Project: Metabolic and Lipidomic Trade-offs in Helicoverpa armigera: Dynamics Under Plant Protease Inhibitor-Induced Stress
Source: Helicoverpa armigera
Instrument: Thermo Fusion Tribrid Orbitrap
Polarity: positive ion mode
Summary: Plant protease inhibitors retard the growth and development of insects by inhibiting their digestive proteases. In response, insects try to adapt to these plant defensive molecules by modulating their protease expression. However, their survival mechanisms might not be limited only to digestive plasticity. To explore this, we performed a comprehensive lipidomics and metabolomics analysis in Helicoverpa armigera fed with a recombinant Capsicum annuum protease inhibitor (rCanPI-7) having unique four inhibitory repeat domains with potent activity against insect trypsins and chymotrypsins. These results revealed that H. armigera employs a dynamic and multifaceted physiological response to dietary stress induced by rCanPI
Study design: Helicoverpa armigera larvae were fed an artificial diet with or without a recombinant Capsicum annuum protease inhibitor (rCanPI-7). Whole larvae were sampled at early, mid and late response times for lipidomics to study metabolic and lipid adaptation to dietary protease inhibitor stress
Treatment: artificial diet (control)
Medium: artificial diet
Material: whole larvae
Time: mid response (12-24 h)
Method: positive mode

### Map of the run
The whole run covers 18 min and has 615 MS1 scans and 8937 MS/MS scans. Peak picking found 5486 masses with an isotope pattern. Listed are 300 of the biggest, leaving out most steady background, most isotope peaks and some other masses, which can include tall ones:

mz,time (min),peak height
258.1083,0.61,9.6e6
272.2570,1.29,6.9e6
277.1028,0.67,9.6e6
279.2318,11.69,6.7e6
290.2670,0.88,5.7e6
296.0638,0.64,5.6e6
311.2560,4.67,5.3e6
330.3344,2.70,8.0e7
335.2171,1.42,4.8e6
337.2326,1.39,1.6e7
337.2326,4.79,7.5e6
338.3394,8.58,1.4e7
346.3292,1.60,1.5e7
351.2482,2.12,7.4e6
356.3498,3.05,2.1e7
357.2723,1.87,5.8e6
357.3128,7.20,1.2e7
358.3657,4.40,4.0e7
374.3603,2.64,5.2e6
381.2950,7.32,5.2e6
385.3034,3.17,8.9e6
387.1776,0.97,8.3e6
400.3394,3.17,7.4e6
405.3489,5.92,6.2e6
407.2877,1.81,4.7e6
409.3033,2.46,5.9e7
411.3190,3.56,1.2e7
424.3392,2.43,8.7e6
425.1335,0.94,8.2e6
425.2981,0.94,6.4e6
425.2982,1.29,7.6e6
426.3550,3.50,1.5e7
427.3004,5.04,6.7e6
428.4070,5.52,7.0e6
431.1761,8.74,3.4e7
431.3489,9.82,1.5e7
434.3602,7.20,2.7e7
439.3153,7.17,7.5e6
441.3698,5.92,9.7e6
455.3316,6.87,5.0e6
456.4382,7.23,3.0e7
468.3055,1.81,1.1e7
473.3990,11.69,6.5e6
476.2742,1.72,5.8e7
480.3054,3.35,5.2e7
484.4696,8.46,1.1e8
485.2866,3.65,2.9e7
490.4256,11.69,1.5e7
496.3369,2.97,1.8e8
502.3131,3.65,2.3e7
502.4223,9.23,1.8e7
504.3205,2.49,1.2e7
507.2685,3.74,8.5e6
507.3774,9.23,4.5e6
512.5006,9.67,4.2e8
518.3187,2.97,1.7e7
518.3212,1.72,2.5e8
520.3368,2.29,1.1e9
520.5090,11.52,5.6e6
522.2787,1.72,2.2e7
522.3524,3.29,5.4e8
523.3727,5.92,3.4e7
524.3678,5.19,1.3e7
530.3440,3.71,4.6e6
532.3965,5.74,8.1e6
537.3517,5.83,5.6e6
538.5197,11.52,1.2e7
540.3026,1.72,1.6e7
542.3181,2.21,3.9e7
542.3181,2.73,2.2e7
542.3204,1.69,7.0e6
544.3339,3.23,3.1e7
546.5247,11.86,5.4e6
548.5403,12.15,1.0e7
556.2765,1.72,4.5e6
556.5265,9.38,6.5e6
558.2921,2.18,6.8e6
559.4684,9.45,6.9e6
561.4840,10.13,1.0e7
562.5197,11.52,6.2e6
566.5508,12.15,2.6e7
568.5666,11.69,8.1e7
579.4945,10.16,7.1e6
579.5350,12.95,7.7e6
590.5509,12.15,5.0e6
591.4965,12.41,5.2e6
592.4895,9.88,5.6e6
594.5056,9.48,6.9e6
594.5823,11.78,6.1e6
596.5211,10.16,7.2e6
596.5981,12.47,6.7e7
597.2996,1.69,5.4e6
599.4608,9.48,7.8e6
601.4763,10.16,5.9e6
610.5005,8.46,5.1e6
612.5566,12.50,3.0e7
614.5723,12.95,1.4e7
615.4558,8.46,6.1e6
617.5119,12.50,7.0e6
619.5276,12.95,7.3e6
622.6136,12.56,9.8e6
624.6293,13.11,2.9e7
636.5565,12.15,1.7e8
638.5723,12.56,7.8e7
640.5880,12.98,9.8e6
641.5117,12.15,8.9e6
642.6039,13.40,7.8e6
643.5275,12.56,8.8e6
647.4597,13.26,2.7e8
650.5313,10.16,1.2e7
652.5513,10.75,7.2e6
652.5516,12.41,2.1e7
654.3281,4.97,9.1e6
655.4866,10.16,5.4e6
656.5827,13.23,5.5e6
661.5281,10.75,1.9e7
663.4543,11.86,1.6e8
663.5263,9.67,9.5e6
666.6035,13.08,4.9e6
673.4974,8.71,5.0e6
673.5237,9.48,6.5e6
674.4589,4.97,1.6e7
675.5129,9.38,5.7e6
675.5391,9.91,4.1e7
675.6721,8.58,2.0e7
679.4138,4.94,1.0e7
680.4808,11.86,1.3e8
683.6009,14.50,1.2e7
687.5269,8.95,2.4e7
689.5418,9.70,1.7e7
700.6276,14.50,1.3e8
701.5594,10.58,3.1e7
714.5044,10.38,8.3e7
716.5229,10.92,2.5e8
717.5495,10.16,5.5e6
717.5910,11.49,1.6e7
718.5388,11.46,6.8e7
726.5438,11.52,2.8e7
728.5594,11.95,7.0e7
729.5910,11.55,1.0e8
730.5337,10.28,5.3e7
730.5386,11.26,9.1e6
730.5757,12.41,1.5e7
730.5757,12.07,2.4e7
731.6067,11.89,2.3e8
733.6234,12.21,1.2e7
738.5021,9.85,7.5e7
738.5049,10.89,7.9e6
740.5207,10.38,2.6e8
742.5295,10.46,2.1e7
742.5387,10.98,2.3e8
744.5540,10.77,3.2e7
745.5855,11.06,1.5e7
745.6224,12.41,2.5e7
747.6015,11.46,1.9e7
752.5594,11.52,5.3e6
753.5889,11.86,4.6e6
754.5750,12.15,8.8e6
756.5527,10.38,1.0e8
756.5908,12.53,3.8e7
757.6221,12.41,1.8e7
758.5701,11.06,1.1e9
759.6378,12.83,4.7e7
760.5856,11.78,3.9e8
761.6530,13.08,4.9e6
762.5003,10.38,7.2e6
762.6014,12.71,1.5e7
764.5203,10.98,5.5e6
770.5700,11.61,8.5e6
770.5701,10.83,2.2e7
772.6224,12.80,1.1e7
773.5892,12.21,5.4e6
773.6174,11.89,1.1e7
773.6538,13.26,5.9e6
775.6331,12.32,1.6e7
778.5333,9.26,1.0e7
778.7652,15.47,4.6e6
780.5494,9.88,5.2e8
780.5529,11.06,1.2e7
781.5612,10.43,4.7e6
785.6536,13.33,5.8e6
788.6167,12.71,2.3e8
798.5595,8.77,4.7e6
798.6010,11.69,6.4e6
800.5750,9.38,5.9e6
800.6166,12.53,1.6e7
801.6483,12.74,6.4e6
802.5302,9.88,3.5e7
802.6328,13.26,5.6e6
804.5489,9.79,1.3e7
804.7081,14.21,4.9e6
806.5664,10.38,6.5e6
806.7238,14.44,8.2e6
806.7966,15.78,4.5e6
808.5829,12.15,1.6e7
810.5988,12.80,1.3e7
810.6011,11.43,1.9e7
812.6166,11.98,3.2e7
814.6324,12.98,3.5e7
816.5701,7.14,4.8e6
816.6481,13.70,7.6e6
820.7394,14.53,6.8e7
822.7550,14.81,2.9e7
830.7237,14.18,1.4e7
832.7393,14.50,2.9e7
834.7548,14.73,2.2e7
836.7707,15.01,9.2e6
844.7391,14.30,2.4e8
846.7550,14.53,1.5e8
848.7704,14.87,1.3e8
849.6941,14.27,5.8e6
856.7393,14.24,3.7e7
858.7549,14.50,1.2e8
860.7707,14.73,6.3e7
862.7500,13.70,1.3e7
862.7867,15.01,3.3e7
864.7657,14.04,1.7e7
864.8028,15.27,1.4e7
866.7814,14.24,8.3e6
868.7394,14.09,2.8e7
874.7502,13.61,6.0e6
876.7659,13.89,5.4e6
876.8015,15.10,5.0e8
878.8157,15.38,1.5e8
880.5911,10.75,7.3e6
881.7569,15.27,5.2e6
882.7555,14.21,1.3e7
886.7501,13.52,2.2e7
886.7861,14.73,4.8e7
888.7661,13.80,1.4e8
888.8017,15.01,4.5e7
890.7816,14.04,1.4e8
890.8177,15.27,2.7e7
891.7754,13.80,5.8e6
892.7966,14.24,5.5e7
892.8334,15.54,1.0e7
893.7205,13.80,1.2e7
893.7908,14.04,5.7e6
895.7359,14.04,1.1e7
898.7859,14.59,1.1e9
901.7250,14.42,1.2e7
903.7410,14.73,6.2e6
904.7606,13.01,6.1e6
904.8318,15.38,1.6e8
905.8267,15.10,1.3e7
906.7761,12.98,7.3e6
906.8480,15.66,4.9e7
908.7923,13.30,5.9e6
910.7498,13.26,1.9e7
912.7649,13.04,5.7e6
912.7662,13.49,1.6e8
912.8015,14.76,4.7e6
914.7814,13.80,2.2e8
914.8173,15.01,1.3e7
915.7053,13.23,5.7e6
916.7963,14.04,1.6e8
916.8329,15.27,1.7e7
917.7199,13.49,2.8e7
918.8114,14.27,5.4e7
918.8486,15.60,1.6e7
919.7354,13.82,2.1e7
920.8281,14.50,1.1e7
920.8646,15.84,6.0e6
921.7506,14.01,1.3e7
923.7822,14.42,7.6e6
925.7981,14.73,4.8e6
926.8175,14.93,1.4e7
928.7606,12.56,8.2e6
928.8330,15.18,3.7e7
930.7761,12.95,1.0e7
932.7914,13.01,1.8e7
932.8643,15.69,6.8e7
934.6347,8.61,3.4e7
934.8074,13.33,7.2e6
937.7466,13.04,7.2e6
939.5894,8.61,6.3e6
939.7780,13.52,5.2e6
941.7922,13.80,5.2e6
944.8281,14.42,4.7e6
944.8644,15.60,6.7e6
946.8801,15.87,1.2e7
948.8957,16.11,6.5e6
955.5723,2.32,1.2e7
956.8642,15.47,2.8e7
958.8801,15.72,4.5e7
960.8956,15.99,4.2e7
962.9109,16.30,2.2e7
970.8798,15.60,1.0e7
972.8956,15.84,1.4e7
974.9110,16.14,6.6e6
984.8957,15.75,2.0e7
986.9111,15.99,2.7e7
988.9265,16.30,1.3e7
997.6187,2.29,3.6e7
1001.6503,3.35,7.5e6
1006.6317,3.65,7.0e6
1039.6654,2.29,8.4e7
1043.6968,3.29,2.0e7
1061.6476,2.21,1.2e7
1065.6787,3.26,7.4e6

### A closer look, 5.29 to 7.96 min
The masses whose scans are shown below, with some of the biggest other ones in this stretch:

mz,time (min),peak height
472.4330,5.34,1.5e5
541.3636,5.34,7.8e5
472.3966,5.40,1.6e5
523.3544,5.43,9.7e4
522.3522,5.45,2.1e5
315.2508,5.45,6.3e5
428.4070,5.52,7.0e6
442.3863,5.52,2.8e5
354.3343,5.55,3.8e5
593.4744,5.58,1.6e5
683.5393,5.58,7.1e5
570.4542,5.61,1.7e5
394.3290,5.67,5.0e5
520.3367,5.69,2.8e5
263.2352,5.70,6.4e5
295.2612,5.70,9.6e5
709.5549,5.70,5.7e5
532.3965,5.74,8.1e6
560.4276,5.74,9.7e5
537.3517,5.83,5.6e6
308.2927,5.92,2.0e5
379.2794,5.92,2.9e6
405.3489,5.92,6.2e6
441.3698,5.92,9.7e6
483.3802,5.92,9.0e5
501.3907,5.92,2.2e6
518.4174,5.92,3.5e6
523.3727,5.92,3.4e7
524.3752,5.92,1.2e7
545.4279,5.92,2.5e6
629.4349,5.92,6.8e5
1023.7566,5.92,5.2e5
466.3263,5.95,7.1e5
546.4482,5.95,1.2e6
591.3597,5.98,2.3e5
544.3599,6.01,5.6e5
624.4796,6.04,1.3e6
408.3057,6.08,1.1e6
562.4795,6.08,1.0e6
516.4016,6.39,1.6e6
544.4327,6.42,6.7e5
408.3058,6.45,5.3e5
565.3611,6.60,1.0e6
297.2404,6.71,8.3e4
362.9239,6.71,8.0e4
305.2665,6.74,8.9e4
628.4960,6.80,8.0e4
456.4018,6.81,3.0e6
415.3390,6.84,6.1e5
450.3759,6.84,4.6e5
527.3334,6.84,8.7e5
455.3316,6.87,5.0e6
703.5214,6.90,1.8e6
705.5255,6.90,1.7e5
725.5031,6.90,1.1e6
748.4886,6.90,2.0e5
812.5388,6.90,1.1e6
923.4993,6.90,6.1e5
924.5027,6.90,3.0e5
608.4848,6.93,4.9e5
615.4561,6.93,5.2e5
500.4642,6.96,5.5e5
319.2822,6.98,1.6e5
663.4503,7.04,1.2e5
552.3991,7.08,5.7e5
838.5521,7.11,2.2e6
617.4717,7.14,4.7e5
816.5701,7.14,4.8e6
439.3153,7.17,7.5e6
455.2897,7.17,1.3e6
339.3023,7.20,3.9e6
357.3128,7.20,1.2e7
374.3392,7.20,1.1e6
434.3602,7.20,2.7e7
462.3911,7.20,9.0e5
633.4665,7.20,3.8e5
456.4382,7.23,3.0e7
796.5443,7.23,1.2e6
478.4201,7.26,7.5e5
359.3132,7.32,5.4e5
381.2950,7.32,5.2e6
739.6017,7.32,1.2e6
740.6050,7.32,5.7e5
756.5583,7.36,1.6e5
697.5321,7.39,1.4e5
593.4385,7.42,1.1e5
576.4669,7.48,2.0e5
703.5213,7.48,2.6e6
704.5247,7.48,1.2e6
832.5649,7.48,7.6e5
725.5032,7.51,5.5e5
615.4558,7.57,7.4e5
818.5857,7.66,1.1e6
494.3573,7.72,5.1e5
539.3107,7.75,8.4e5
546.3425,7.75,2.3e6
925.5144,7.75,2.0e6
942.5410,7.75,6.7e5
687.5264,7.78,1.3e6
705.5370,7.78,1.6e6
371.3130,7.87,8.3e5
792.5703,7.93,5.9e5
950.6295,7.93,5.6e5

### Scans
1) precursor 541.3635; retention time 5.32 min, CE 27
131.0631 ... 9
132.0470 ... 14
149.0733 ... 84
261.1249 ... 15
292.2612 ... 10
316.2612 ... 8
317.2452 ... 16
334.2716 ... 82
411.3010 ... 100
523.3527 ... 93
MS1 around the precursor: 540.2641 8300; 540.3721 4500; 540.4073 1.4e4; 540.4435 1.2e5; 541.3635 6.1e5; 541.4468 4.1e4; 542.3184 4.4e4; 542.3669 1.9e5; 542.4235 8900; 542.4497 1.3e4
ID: C29H53N2O5S+; most likely C29H52N2O5S as [M+H]+. No structure assigned. Likely class: Fatty Acyls.
Fragment ions: 131.0631 C5H11N2S+; 132.0470 C5H10NOS+; 149.0733 C5H13N2OS+; 292.2612 C19H34NO+; 316.2612 C21H34NO+; 317.2452 C21H33O2+; 334.2716 C21H36NO2+; 523.3527 C29H51N2O4S+ loss of H2O
Possible structures for C29H52N2O5S [M+H]+ (probability): CCCCCC=CCC=CCCCCCCCC(=O)SCCNC(=O)CCNC(=O)C(O)C(C)(C)CO (in silico) 21%; not listed 79%

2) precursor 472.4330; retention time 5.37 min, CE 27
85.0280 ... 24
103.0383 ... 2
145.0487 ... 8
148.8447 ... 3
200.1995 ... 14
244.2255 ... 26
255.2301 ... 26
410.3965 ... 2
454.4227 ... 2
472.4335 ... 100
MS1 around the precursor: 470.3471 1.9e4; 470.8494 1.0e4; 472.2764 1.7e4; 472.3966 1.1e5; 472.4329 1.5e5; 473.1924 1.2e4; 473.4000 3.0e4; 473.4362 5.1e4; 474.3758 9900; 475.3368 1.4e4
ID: Tentative formulas, best first: C28H58NO4+ 0.80. Top candidate: [M+H]+ of C28H57NO4. Assuming C28H58NO4+: peaks explained: 454.4227 C28H56NO3+, 410.3965 C26H52NO2+, 255.2301 C16H31O2+, 244.2255 C14H30NO2+, 200.1995 C12H26NO+, 145.0487 C6H9O4+, 103.0383 C4H7O3+, 85.0280 C4H5O2+. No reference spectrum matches.

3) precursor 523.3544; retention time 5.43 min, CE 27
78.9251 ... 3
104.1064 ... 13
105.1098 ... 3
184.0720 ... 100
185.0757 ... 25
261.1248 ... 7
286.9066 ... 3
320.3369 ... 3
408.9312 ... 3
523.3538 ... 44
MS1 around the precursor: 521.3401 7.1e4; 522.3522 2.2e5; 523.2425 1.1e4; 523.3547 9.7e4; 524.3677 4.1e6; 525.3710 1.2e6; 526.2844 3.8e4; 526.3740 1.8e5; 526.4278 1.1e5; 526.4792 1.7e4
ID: Best ion formula, uncertain: C26H53NO7P+. The selected precursor is its M+1 isotope peak.

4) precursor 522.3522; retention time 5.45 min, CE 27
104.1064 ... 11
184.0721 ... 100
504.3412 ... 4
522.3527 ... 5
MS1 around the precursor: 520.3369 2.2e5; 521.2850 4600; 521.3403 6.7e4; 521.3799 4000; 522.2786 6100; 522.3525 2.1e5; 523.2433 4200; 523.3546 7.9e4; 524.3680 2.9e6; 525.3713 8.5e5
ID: The ion is C26H53NO7P+. Likely class: Glycerophospholipids.
Fragment ions: 104.1064 C5H14NO+; 184.0721 C5H15NO4P+; 504.3412 C26H51NO6P+ loss of H2O; 522.3527 C26H53NO7P+ (precursor)

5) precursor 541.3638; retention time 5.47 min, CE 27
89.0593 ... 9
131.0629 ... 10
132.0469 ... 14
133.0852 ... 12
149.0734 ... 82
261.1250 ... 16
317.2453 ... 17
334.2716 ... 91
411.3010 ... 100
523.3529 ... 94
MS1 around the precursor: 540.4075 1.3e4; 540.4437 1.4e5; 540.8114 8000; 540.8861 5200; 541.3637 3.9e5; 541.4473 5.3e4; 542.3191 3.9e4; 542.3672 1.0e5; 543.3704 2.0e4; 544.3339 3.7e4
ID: C29H53N2O5S+; most likely C29H52N2O5S as [M+H]+. No structure assigned.
Fragment ions: 131.0629 C5H11N2S+; 132.0469 C5H10NOS+; 149.0734 C5H13N2OS+; 317.2453 C21H33O2+; 334.2716 C21H36NO2+; 523.3529 C29H51N2O4S+ loss of H2O
Possible structures for C29H52N2O5S [M+H]+ (probability): CCCCCC=CCC=CCCCCCCCC(=O)SCCNC(=O)CCNC(=O)C(O)C(C)(C)CO (in silico) 20%; not listed 80%

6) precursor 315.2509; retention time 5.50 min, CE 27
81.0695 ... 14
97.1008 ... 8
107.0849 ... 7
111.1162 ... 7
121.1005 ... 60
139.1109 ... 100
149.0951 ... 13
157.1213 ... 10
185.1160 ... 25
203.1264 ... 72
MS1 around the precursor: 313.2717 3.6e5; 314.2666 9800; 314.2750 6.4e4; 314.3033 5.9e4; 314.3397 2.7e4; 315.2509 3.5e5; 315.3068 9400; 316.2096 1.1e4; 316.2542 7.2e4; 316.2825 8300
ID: [M+H]+ of Dibutyl sebacate (C18H34O4); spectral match. CCCCOC(=O)CCCCCCCCC(=O)OCCCC.
Fragment ions: 81.0695 C6H9+; 97.1008 C7H13+; 107.0849 C8H11+; 111.1162 C8H15+; 121.1005 C9H13+; 139.1109 C9H15O+ loss of C9H20O3; 149.0951 C10H13O+; 157.1213 C9H17O2+ loss of C9H18O2; 185.1160 C10H17O3+ loss of C8H18O; 203.1264 C10H19O4+ loss of C8H16

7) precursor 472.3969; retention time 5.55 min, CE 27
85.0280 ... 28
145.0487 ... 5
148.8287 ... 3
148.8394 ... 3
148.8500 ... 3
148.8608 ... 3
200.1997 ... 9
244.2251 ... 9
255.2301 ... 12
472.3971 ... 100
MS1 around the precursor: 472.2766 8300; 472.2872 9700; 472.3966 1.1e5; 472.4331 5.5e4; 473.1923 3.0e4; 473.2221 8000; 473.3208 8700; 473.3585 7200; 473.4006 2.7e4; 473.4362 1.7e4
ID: Level 3: CAR 20:0;O | C27H53NO5 | [M+H]+.
Fragment ions: 85.0280 C4H5O2+; 145.0487 C6H9O4+; 200.1997 C12H26NO+; 244.2251 C14H30NO2+; 255.2301 C16H31O2+; 472.3971 C27H54NO5+ (precursor)

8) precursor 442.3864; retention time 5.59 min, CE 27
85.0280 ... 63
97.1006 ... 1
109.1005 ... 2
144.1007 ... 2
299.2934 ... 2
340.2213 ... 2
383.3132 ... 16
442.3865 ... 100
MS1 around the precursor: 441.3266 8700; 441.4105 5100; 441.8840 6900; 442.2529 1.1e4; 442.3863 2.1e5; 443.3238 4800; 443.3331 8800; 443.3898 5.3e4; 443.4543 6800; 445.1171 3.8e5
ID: Lipid: CAR 19:0 (C26H51NO4, [M+H]+).
Fragment ions: 85.0280 C4H5O2+; 383.3132 C23H43O4+ loss of C3H9N; 442.3865 C26H52NO4+ (precursor)

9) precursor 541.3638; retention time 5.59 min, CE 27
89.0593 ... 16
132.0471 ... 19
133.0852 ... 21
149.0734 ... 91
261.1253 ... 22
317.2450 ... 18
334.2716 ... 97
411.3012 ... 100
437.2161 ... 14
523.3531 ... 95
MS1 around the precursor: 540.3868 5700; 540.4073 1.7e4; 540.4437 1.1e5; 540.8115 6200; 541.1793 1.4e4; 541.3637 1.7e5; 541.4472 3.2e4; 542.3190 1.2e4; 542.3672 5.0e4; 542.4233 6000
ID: C29H53N2O5S+; most likely C29H52N2O5S as [M+H]+. No structure assigned.
Fragment ions: 132.0471 C5H10NOS+; 149.0734 C5H13N2OS+; 317.2450 C21H33O2+; 334.2716 C21H36NO2+; 523.3531 C29H51N2O4S+ loss of H2O
Possible structures for C29H52N2O5S [M+H]+ (probability): CCCCCC=CCC=CCCCCCCCC(=O)SCCNC(=O)CCNC(=O)C(O)C(C)(C)CO (in silico) 20%; not listed 80%

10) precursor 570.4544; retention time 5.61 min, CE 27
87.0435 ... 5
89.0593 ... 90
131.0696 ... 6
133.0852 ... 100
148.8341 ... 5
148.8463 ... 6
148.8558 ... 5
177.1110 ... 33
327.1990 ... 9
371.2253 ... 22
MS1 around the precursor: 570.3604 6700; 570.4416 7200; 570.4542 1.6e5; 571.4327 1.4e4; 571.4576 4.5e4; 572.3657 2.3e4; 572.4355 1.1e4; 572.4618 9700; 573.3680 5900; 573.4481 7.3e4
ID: C29H64NO9+; most likely C29H60O9 as [M+NH4]+. No structure assigned.
Fragment ions: 87.0435 C4H7O2+; 89.0593 C4H9O2+; 131.0696 C6H11O3+; 133.0852 C6H13O3+; 177.1110 C8H17O4+; 327.1990 C14H31O8+; 371.2253 C16H35O9+ loss of C13H29N
Possible structures for C29H60O9 [M+NH4]+ (probability): CCCCCCCCCCCC(C)OCCOCCOCCOCCOCCOCCOCCOCCO 26%; CCCCCCCCCCCCCOCCOCCOCCOCCOCCOCCOCCOCCO 14%; CCCCCCCCCCC(CC)OCCOCCOCCOCCOCCOCCOCCOCCO (in silico) 4%; CCCCCCC(CCCCCC)OCCOCCOCCOCCOCCOCCOCCOCCO (in silico) 3%; not listed 53%

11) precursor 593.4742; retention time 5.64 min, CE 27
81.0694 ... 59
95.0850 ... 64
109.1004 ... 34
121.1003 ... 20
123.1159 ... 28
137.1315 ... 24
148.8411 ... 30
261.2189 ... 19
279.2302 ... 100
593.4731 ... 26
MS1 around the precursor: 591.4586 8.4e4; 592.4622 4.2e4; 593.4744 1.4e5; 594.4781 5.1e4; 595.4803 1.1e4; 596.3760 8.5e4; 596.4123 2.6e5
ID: Low-mass fragments fit 137.1315 C10H17+, 123.1159 C9H15+, 121.1003 C9H13+, 109.1004 C8H13+, 95.0850 C7H11+, 81.0694 C6H9+. Tentative formulas, best first: C36H65O6+ 0.21. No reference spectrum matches.

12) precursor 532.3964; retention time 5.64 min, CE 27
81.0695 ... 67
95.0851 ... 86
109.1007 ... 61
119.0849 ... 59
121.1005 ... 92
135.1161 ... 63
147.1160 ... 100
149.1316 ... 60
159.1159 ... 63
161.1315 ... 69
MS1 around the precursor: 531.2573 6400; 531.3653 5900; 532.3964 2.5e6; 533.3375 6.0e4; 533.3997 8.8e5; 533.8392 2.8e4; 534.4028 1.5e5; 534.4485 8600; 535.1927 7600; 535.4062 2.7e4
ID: C32H54NO5+; most likely C32H50O5 as [M+NH4]+. No structure assigned.
Fragment ions: 81.0695 C6H9+; 95.0851 C7H11+; 109.1007 C8H13+; 119.0849 C9H11+; 121.1005 C9H13+; 135.1161 C10H15+; 147.1160 C11H15+; 149.1316 C11H17+; 159.1159 C12H15+; 161.1315 C12H17+

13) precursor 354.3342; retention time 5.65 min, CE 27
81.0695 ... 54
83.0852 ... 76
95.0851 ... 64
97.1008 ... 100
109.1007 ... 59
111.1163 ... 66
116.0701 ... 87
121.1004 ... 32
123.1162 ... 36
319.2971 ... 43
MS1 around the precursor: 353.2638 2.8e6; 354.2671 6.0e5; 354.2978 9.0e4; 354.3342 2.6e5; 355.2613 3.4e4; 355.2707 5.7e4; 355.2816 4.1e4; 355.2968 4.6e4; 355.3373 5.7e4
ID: The ion is C22H44NO2+.
Fragment ions: 81.0695 C6H9+; 83.0852 C6H11+; 95.0851 C7H11+; 97.1008 C7H13+; 109.1007 C8H13+; 111.1163 C8H15+; 116.0701 C5H10NO2+; 121.1004 C9H13+; 123.1162 C9H15+; 319.2971 C22H39O+ loss of H2O + NH3

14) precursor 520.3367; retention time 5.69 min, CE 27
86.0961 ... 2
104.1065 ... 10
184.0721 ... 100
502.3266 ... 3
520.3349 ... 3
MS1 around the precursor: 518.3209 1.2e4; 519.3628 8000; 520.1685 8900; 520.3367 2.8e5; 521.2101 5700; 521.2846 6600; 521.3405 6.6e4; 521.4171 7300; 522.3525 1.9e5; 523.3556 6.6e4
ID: LPC 18:2, C26H50NO7P, [M+H]+; lysophosphatidylcholine by its class-specific fragments.
Fragment ions: 104.1065 C5H14NO+; 184.0721 C5H15NO4P+; 520.3349 C26H51NO7P+ (precursor)

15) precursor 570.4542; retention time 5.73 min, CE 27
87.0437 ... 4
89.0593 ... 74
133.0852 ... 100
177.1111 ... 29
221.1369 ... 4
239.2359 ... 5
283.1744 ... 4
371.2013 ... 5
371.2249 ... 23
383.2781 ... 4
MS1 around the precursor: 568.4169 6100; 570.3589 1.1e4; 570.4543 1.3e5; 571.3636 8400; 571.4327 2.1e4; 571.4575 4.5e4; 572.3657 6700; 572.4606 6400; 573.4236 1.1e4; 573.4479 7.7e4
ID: C29H64NO9+; most likely C29H60O9 as [M+NH4]+. No structure assigned. Likely class: Organooxygen compounds.
Fragment ions: 89.0593 C4H9O2+; 133.0852 C6H13O3+; 177.1111 C8H17O4+; 221.1369 C10H21O5+; 239.2359 C16H31O+; 371.2249 C16H35O9+ loss of C13H29N
Possible structures for C29H60O9 [M+NH4]+ (probability): CCCCCCCCCCCC(C)OCCOCCOCCOCCOCCOCCOCCOCCO 26%; CCCCCCCCCCCCCOCCOCCOCCOCCOCCOCCOCCOCCO 14%; CCCCCCCCCCC(CC)OCCOCCOCCOCCOCCOCCOCCOCCO (in silico) 4%; CCCCCCC(CCCCCC)OCCOCCOCCOCCOCCOCCOCCOCCO (in silico) 3%; not listed 53%

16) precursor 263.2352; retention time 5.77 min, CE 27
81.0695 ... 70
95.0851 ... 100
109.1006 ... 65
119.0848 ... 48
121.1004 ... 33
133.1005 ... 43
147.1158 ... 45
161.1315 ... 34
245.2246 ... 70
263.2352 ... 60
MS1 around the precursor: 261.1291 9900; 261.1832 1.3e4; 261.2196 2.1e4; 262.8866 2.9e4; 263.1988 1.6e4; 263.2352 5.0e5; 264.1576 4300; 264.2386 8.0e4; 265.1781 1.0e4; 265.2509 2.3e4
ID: The ion is C18H31O+. Likely class: Fatty Acyls.
Fragment ions: 81.0695 C6H9+ loss of C12H22O; 95.0851 C7H11+ loss of C11H20O; 109.1006 C8H13+ loss of C10H18O; 119.0848 C9H11+ loss of C9H20O; 121.1004 C9H13+ loss of C9H18O; 133.1005 C10H13+ loss of C8H18O; 147.1158 C11H15+ loss of C7H16O; 161.1315 C12H17+ loss of C6H14O; 245.2246 C18H29+ loss of H2O; 263.2352 C18H31O+ (precursor)

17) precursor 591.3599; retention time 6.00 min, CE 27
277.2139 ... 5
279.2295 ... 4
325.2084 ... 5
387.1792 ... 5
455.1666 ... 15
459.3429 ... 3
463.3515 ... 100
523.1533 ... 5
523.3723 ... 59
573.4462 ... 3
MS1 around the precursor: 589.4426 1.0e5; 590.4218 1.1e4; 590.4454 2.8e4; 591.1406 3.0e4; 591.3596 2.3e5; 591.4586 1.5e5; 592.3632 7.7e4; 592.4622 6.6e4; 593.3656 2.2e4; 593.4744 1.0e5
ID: Tentative formulas, best first: C37H52O4P+ 0.12. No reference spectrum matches.

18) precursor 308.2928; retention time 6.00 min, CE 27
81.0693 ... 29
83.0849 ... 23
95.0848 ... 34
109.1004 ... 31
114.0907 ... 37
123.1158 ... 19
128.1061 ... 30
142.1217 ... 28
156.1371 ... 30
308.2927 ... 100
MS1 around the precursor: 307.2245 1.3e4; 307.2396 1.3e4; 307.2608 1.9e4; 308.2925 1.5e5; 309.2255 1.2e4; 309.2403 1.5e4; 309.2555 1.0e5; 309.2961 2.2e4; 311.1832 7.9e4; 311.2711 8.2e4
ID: C20H38NO+; most likely C20H37NO as [M+H]+. No structure assigned.
Fragment ions: 81.0693 C6H9+; 83.0849 C6H11+; 95.0848 C7H11+; 109.1004 C8H13+ loss of C12H25NO; 114.0907 C6H12NO+ loss of C14H26; 123.1158 C9H15+ loss of C11H23NO; 128.1061 C7H14NO+ loss of C13H24; 142.1217 C8H16NO+ loss of C12H22; 156.1371 C9H18NO+ loss of C11H20; 308.2927 C20H38NO+ (precursor)

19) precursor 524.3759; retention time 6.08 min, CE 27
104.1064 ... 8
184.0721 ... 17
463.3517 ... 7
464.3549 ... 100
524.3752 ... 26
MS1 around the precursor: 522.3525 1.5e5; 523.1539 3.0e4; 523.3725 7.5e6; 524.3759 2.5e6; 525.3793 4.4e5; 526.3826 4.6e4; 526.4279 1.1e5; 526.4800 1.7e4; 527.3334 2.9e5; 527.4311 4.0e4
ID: The ion is C32H52NaO4+. The selected precursor is its M+1 isotope peak.

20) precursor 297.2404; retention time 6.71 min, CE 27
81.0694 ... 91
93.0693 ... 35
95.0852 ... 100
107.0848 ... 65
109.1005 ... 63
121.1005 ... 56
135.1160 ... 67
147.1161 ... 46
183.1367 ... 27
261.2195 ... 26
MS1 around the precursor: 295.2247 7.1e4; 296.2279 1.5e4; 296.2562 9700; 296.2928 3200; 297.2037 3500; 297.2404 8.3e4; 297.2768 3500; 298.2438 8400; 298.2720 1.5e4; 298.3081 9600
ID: Best ion formula, uncertain: C18H33O3+. This ion alone may not settle the call.
Fragment ions: 81.0694 C6H9+; 93.0693 C7H9+; 95.0852 C7H11+; 107.0848 C8H11+ loss of C10H22O3; 109.1005 C8H13+ loss of C10H20O3; 121.1005 C9H13+ loss of C9H20O3; 135.1160 C10H15+ loss of C8H18O3; 147.1161 C11H15+; 183.1367 C11H19O2+ loss of C7H14O; 261.2195 C18H29O+ loss of 2 H2O

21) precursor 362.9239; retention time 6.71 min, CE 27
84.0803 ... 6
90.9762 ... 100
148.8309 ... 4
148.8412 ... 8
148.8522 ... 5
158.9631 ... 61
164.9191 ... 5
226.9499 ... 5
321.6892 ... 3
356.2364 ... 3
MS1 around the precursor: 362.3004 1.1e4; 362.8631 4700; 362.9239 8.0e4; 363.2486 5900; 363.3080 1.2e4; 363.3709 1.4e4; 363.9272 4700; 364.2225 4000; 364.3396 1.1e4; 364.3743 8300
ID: Reads as salt cluster ion.

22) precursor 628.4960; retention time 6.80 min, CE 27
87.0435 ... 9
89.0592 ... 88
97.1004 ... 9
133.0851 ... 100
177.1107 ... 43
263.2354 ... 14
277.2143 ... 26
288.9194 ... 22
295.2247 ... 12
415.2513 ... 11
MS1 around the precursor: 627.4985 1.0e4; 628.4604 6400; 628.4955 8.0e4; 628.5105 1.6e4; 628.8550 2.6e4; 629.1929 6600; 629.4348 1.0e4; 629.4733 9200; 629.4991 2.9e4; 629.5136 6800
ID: Tentatively CCCCCCCCCCCCCCOCCOCCOCCOCCOCCOCCOCCOCCOCCO or a related isomer (C32H66O10, [M+NH4]+). Likely class: Organooxygen compounds.
Fragment ions: 87.0435 C4H7O2+; 89.0592 C4H9O2+; 97.1004 C7H13+; 133.0851 C6H13O3+; 177.1107 C8H17O4+; 263.2354 C18H31O+; 277.2143 C18H29O2+; 295.2247 C18H31O3+; 415.2513 C18H39O10+

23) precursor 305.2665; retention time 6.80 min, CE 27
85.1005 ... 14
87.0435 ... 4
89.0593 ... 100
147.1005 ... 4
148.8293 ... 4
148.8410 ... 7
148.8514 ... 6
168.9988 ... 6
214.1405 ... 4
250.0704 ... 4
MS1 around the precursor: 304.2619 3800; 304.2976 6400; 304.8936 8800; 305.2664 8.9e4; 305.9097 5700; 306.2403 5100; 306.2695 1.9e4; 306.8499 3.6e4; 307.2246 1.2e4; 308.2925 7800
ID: C17H37O4+; most likely C17H36O4 as [M+H]+. No structure assigned. Likely class: Organooxygen compounds. This scan alone may not settle the call.
Fragment ions: 85.1005 C6H13+; 87.0435 C4H7O2+
Possible structures for C17H36O4 [M+H]+ (probability): CCCCCCCCCCOCCOCCOCC(C)O (in silico) 14%; not listed 86%

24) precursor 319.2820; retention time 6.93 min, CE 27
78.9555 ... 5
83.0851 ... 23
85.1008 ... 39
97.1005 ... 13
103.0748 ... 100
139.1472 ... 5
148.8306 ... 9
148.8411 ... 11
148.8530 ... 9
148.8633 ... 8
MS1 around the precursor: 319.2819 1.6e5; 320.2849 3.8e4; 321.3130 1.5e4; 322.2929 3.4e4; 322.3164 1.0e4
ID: Best ion formula, uncertain: C18H39O4+.
Fragment ions: 83.0851 C6H11+; 85.1008 C6H13+; 97.1005 C7H13+; 103.0748 C5H11O2+; 139.1472 C10H19+

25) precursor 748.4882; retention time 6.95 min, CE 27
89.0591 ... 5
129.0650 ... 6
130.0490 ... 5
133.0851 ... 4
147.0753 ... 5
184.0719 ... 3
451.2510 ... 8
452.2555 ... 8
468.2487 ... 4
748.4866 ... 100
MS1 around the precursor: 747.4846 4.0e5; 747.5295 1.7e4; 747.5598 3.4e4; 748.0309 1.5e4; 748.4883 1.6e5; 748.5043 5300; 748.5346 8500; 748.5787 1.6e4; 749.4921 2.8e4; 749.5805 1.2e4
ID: Low-mass fragments fit 130.0490 C5H8NO3+, 89.0591 C4H9O2+. Commonly read as 89.0591 (polyethylene glycol unit), though other structures fit. No formula scored well. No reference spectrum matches.

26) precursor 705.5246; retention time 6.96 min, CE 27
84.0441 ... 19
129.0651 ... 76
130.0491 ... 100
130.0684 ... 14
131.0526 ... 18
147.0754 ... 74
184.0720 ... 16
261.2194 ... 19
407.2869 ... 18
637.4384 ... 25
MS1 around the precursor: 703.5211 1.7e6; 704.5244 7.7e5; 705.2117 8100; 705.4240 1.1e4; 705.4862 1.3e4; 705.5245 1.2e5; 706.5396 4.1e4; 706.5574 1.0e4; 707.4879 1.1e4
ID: Low-mass fragments fit 130.0491 C5H8NO3+, 84.0441 C4H6NO+. Commonly read as 84.0441 (glutamate or glutamine fragment), though other structures fit. No formula scored well. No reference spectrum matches.

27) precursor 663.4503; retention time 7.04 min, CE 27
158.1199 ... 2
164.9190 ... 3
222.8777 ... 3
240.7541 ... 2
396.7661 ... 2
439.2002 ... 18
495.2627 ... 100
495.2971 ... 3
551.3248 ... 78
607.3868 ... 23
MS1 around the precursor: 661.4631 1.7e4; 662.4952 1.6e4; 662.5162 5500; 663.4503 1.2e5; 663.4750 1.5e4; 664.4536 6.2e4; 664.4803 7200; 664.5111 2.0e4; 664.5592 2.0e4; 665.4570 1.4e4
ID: [M+H]+ of C42H63O4P; probably Tris(2,4-di-tert-butylphenyl)phosphate, CC(C)(C)c1ccc(OP(=O)(Oc2ccc(C(C)(C)C)cc2C(C)(C)C)Oc2ccc(C(C)(C)C)cc2C(C)(C)C)c(C(C)(C)C)c1 or a near isomer. Likely class: Organic phosphoric acids and derivatives.
Fragment ions: 439.2002 C26H32O4P+; 495.2627 C30H40O4P+ loss of C12H24; 551.3248 C34H48O4P+ loss of C8H16; 607.3868 C38H56O4P+ loss of C4H8
Possible structures for C42H63O4P [M+H]+ (probability): Tris(2,4-di-tert-butylphenyl)phosphate, CC(C)(C)c1ccc(OP(=O)(Oc2ccc(C(C)(C)C)cc2C(C)(C)C)Oc2ccc(C(C)(C)C)cc2C(C)(C)C)c(C(C)(C)C)c1 40%; tris(3,5-ditert-butylphenyl) phosphate, CC(C)(C)c1cc(OP(=O)(Oc2cc(C(C)(C)C)cc(C(C)(C)C)c2)Oc2cc(C(C)(C)C)cc(C(C)(C)C)c2)cc(C(C)(C)C)c1 4%; not listed 56%

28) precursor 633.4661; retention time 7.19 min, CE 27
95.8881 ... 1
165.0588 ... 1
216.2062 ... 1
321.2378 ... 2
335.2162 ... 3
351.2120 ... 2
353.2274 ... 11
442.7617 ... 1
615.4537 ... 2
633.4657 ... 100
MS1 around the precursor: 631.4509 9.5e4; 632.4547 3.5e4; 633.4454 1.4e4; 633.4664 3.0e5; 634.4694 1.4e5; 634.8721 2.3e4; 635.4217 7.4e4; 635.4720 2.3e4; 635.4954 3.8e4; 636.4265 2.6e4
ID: C36H66NaO7+; most likely C36H66O7 as [M+Na]+. No structure assigned.
Fragment ions: 321.2378 C18H34NaO3+; 335.2162 C18H32NaO4+; 353.2274 C18H34NaO5+; 615.4537 C36H64NaO6+ loss of H2O; 633.4657 C36H66NaO7+ (precursor)
Possible structures for C36H66O7 [M+Na]+ (probability): CCCCCCC(O)CC=CCCCCCCCC(=O)OOOC(=O)CCCCCCCC=CCC(O)CCCCCC 17%; CCCCCC=CCC(O)C(O)CCCCCCCC(=O)OOC(=O)CCCCCCCC=CCC(O)CCCCCC (in silico) 13%; not listed 70%

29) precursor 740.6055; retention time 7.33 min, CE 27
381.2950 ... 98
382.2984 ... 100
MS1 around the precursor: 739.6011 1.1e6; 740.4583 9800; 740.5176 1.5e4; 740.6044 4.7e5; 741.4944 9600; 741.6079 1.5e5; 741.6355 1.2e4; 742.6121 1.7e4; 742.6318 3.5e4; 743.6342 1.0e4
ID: Best ion formula, uncertain: C42H84NaO8+. The selected precursor is its M+1 isotope peak.

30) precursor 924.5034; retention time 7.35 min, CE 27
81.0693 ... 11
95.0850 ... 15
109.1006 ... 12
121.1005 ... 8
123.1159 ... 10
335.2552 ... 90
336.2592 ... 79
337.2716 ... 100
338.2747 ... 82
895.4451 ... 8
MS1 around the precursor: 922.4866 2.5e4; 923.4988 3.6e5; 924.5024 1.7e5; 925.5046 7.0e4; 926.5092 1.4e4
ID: C45H81O15P2+; most likely C45H80O15P2 as [M+H]+. No structure assigned. The selected precursor is its M+1 isotope peak.

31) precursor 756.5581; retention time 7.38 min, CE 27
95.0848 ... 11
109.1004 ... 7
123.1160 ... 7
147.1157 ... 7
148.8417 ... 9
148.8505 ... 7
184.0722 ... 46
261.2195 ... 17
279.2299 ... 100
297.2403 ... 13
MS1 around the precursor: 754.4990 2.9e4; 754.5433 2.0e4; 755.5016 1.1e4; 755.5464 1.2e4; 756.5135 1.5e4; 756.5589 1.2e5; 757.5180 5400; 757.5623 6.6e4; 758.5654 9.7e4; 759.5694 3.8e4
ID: Low-mass fragments fit 147.1157 C11H15+, 123.1160 C9H15+, 109.1004 C8H13+, 95.0848 C7H11+. Tentative formulas, best first: C42H79NO8P+ 0.14. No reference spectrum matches.

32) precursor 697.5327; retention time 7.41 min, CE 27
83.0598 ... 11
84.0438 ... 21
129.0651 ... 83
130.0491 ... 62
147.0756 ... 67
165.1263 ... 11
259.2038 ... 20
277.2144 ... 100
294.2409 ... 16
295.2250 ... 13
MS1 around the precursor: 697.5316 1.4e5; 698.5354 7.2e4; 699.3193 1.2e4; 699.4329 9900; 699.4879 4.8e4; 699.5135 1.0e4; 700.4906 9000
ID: Low-mass fragments fit 130.0491 C5H8NO3+, 84.0438 C4H6NO+, 83.0598 C4H7N2+. Commonly read as 84.0438 (glutamate or glutamine fragment), though other structures fit. Tentative formulas, best first: C39H73N2O8+ 0.09. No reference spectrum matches.

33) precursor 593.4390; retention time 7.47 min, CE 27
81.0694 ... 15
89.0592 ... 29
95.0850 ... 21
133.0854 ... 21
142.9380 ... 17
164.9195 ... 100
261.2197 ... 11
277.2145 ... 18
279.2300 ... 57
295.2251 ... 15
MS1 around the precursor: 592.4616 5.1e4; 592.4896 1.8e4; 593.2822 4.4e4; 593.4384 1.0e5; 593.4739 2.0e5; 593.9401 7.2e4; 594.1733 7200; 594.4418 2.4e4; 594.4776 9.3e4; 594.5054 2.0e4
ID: Low-mass fragments fit 95.0850 C7H11+, 89.0592 C4H9O2+, 81.0694 C6H9+. Commonly read as 89.0592 (polyethylene glycol unit), though other structures fit. No formula scored well. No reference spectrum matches. The spectrum may be mixed.

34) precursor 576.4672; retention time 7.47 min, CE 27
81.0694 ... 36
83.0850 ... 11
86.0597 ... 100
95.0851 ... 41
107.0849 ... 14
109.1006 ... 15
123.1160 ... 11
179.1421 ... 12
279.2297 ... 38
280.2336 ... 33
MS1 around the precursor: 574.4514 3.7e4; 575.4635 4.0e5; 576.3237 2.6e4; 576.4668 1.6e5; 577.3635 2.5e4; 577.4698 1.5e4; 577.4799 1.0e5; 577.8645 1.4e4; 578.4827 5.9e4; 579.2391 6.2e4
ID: Best ion formula, uncertain: C36H63O5+. The selected precursor is its M+1 isotope peak.

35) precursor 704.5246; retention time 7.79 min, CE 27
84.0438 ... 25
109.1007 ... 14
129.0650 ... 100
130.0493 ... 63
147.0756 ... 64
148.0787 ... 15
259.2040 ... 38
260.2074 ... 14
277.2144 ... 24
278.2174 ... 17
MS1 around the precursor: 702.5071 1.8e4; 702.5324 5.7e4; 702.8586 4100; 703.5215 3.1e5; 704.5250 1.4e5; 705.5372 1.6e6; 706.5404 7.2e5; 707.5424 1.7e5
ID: Low-mass fragments fit 130.0493 C5H8NO3+, 109.1007 C8H13+, 84.0438 C4H6NO+. Commonly read as 84.0438 (glutamate or glutamine fragment), though other structures fit. No formula scored well. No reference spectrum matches.

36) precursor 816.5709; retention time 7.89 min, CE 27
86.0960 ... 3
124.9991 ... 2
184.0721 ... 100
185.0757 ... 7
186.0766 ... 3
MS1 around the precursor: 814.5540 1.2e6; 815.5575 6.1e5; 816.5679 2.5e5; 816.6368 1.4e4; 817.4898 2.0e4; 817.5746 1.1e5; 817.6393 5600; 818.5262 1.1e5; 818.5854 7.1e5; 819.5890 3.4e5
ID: Likely the lipid PC 36:3;O2 (C44H82NO10P, [M+H]+).
Fragment ions: 184.0721 C5H15NO4P+

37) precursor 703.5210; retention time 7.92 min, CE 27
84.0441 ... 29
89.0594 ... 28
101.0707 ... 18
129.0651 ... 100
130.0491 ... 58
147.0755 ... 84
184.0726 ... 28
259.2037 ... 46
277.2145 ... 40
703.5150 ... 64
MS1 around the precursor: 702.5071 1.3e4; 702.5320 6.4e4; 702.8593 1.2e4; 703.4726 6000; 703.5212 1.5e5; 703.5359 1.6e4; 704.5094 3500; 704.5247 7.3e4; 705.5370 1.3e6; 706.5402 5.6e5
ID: Low-mass fragments fit 130.0491 C5H8NO3+, 101.0707 C4H9N2O+, 89.0594 C4H9O2+, 84.0441 C4H6NO+. Commonly read as 89.0594 (polyethylene glycol unit), 84.0441 (glutamate or glutamine fragment), though other structures fit. No formula scored well. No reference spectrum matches.

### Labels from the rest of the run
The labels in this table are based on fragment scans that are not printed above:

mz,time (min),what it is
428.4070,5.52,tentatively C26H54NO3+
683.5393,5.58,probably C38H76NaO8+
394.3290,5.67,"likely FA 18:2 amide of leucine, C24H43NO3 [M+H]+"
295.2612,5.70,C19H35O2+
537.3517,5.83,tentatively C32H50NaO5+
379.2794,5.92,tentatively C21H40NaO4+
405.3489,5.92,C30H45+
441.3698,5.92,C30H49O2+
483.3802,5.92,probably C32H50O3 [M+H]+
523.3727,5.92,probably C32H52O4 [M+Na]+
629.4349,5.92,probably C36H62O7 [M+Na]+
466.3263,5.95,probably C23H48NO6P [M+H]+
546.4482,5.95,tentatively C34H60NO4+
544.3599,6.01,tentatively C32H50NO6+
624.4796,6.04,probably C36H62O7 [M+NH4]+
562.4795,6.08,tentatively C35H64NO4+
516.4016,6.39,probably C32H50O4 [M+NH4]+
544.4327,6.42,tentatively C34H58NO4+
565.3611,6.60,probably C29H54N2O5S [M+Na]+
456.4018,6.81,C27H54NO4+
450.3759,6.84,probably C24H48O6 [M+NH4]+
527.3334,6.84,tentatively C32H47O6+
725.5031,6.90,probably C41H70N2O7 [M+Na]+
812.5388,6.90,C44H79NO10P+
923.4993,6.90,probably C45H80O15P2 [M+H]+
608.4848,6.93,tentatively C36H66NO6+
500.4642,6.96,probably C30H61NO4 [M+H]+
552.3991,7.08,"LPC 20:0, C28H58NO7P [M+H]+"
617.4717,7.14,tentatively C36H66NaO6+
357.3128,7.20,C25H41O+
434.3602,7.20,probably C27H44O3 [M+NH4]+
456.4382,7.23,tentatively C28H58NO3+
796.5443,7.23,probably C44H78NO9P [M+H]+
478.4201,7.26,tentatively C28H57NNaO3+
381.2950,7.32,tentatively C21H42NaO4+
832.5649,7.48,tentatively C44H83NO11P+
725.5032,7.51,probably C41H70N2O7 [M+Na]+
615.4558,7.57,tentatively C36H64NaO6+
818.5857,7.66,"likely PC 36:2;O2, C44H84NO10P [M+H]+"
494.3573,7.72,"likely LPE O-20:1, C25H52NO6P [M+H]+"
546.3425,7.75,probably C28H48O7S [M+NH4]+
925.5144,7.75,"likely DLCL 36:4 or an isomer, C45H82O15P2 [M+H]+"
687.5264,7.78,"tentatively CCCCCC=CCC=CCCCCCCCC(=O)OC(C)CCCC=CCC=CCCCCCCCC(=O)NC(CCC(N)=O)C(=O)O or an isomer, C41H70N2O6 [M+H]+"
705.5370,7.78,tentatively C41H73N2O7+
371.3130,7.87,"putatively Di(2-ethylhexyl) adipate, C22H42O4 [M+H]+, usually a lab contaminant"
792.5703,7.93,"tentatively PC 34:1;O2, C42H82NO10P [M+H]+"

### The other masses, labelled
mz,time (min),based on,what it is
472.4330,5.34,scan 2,unassigned
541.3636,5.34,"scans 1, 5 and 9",probably C29H52N2O5S [M+H]+
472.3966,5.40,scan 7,"CAR 20:0;O, C27H53NO5 [M+H]+"
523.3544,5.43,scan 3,perhaps an isotope peak of C26H53NO7P+
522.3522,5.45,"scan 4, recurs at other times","C26H53NO7P+ (perhaps background, or a peak's tail)"
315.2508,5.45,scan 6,"putatively Dibutyl sebacate, C18H34O4 [M+H]+, usually a lab contaminant"
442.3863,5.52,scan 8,"CAR 19:0, C26H51NO4 [M+H]+"
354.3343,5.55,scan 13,C22H44NO2+
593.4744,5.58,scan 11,unassigned
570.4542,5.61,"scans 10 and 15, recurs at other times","probably C29H60O9 [M+NH4]+ (perhaps background, or a peak's tail)"
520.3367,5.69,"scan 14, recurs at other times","LPC 18:2, C26H50NO7P [M+H]+ (perhaps background, or a peak's tail)"
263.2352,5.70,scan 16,C18H31O+
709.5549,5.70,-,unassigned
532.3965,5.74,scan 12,probably C32H50O5 [M+NH4]+
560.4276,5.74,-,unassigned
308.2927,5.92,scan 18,probably C20H37NO [M+H]+
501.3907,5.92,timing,probably [M+H]+ of the molecule that gives 523.3727 (C32H52O4)
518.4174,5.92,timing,probably [M+NH4]+ of the molecule that gives 523.3727 (C32H52O4)
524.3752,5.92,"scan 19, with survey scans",probably an isotope peak of 523.3727
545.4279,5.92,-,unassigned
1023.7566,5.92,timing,probably [2M+Na]+ of the molecule that gives 523.3727 (C32H52O4)
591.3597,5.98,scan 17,unassigned
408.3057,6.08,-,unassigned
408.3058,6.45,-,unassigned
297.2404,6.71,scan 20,tentatively C18H33O3+
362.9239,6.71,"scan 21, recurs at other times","probably a salt cluster ion (perhaps background, or a peak's tail)"
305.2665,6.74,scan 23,probably C17H36O4 [M+H]+
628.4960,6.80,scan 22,"tentatively CCCCCCCCCCCCCCOCCOCCOCCOCCOCCOCCOCCOCCOCCO or an isomer, C32H66O10 [M+NH4]+, usually a lab contaminant"
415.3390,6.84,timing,probably [M+H-H2O]+ of the molecule that gives 450.3759 (C24H48O6)
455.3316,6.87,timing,probably [M+Na]+ of the molecule that gives 450.3759 (C24H48O6)
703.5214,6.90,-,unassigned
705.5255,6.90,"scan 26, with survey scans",probably an isotope peak of 703.5214
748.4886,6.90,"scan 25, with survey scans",probably an isotope peak of 747.4849
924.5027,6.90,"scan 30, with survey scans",probably an isotope peak of 923.4993
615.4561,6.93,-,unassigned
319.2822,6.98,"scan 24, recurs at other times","tentatively C18H39O4+ (perhaps background, or a peak's tail)"
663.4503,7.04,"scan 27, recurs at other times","likely Tris(2,4-di-tert-butylphenyl)phosphate or an isomer, C42H63O4P [M+H]+, usually a lab contaminant (perhaps background, or a peak's tail)"
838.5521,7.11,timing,probably [M+Na]+ of the molecule that gives 816.5701 (likely PC 36:3;O2)
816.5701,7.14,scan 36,"likely PC 36:3;O2, C44H82NO10P [M+H]+"
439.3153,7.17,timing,probably [M+Na]+ of the molecule that gives 434.3602 (C27H44O3)
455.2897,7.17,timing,probably [M+K]+ of the molecule that gives 434.3602 (C27H44O3)
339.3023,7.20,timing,probably [M+H-H2O]+ of the molecule that gives 357.3128 (C25H40O)
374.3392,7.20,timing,probably [M+NH4]+ of the molecule that gives 357.3128 (C25H40O)
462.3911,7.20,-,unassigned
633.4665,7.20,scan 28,probably C36H66O7 [M+Na]+
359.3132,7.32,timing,probably [M+H]+ of the molecule that gives 381.2950 (tentatively C21H42O4)
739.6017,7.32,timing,probably [2M+Na]+ of the molecule that gives 381.2950 (tentatively C21H42O4)
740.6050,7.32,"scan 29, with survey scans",probably an isotope peak of 739.6017
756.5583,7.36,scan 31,unassigned
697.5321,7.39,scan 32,unassigned
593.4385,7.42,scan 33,unassigned
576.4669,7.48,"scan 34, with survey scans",probably an isotope peak of 575.4636
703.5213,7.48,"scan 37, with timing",probably [M+H]+ of the molecule that gives 725.5032 (C41H70N2O7)
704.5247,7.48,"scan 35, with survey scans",probably an isotope peak of 703.5213
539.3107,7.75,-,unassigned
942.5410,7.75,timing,probably [M+NH4]+ of the molecule that gives 925.5144 (likely DLCL 36:4 or an isomer)
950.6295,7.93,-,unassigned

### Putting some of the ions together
- At 5.92 min, 4 masses probably come from one molecule, C32H52O4: 523.3727 [M+Na]+, 501.3907 [M+H]+, 518.4174 [M+NH4]+ and 1023.7566 [2M+Na]+.
- At 6.84 min, 3 masses probably come from one molecule, C24H48O6: 450.3759 [M+NH4]+, 455.3316 [M+Na]+ and 415.3390 [M+H-H2O]+.
- At 7.14 min, 2 masses probably come from one molecule, likely PC 36:3;O2 (C44H82NO10P): 816.5701 [M+H]+ and 838.5521 [M+Na]+.
- At 7.20 min, 3 masses probably come from one molecule, C27H44O3: 434.3602 [M+NH4]+, 439.3153 [M+Na]+ and 455.2897 [M+K]+.
- At 7.20 min, 3 masses probably come from one molecule, C25H40O: 357.3128 [M+H]+, 374.3392 [M+NH4]+ and 339.3023 [M+H-H2O]+.
- At 7.32 min, 3 masses probably come from one molecule, C21H42O4: 381.2950 [M+Na]+, 359.3132 [M+H]+ and 739.6017 [2M+Na]+.
- At 7.51 min, 2 masses probably come from one molecule, C41H70N2O7: 725.5032 [M+Na]+ and 703.5213 [M+H]+.
- At 7.75 min, 2 masses probably come from one molecule, likely DLCL 36:4 or an isomer (C45H82O15P2): 925.5144 [M+H]+ and 942.5410 [M+NH4]+.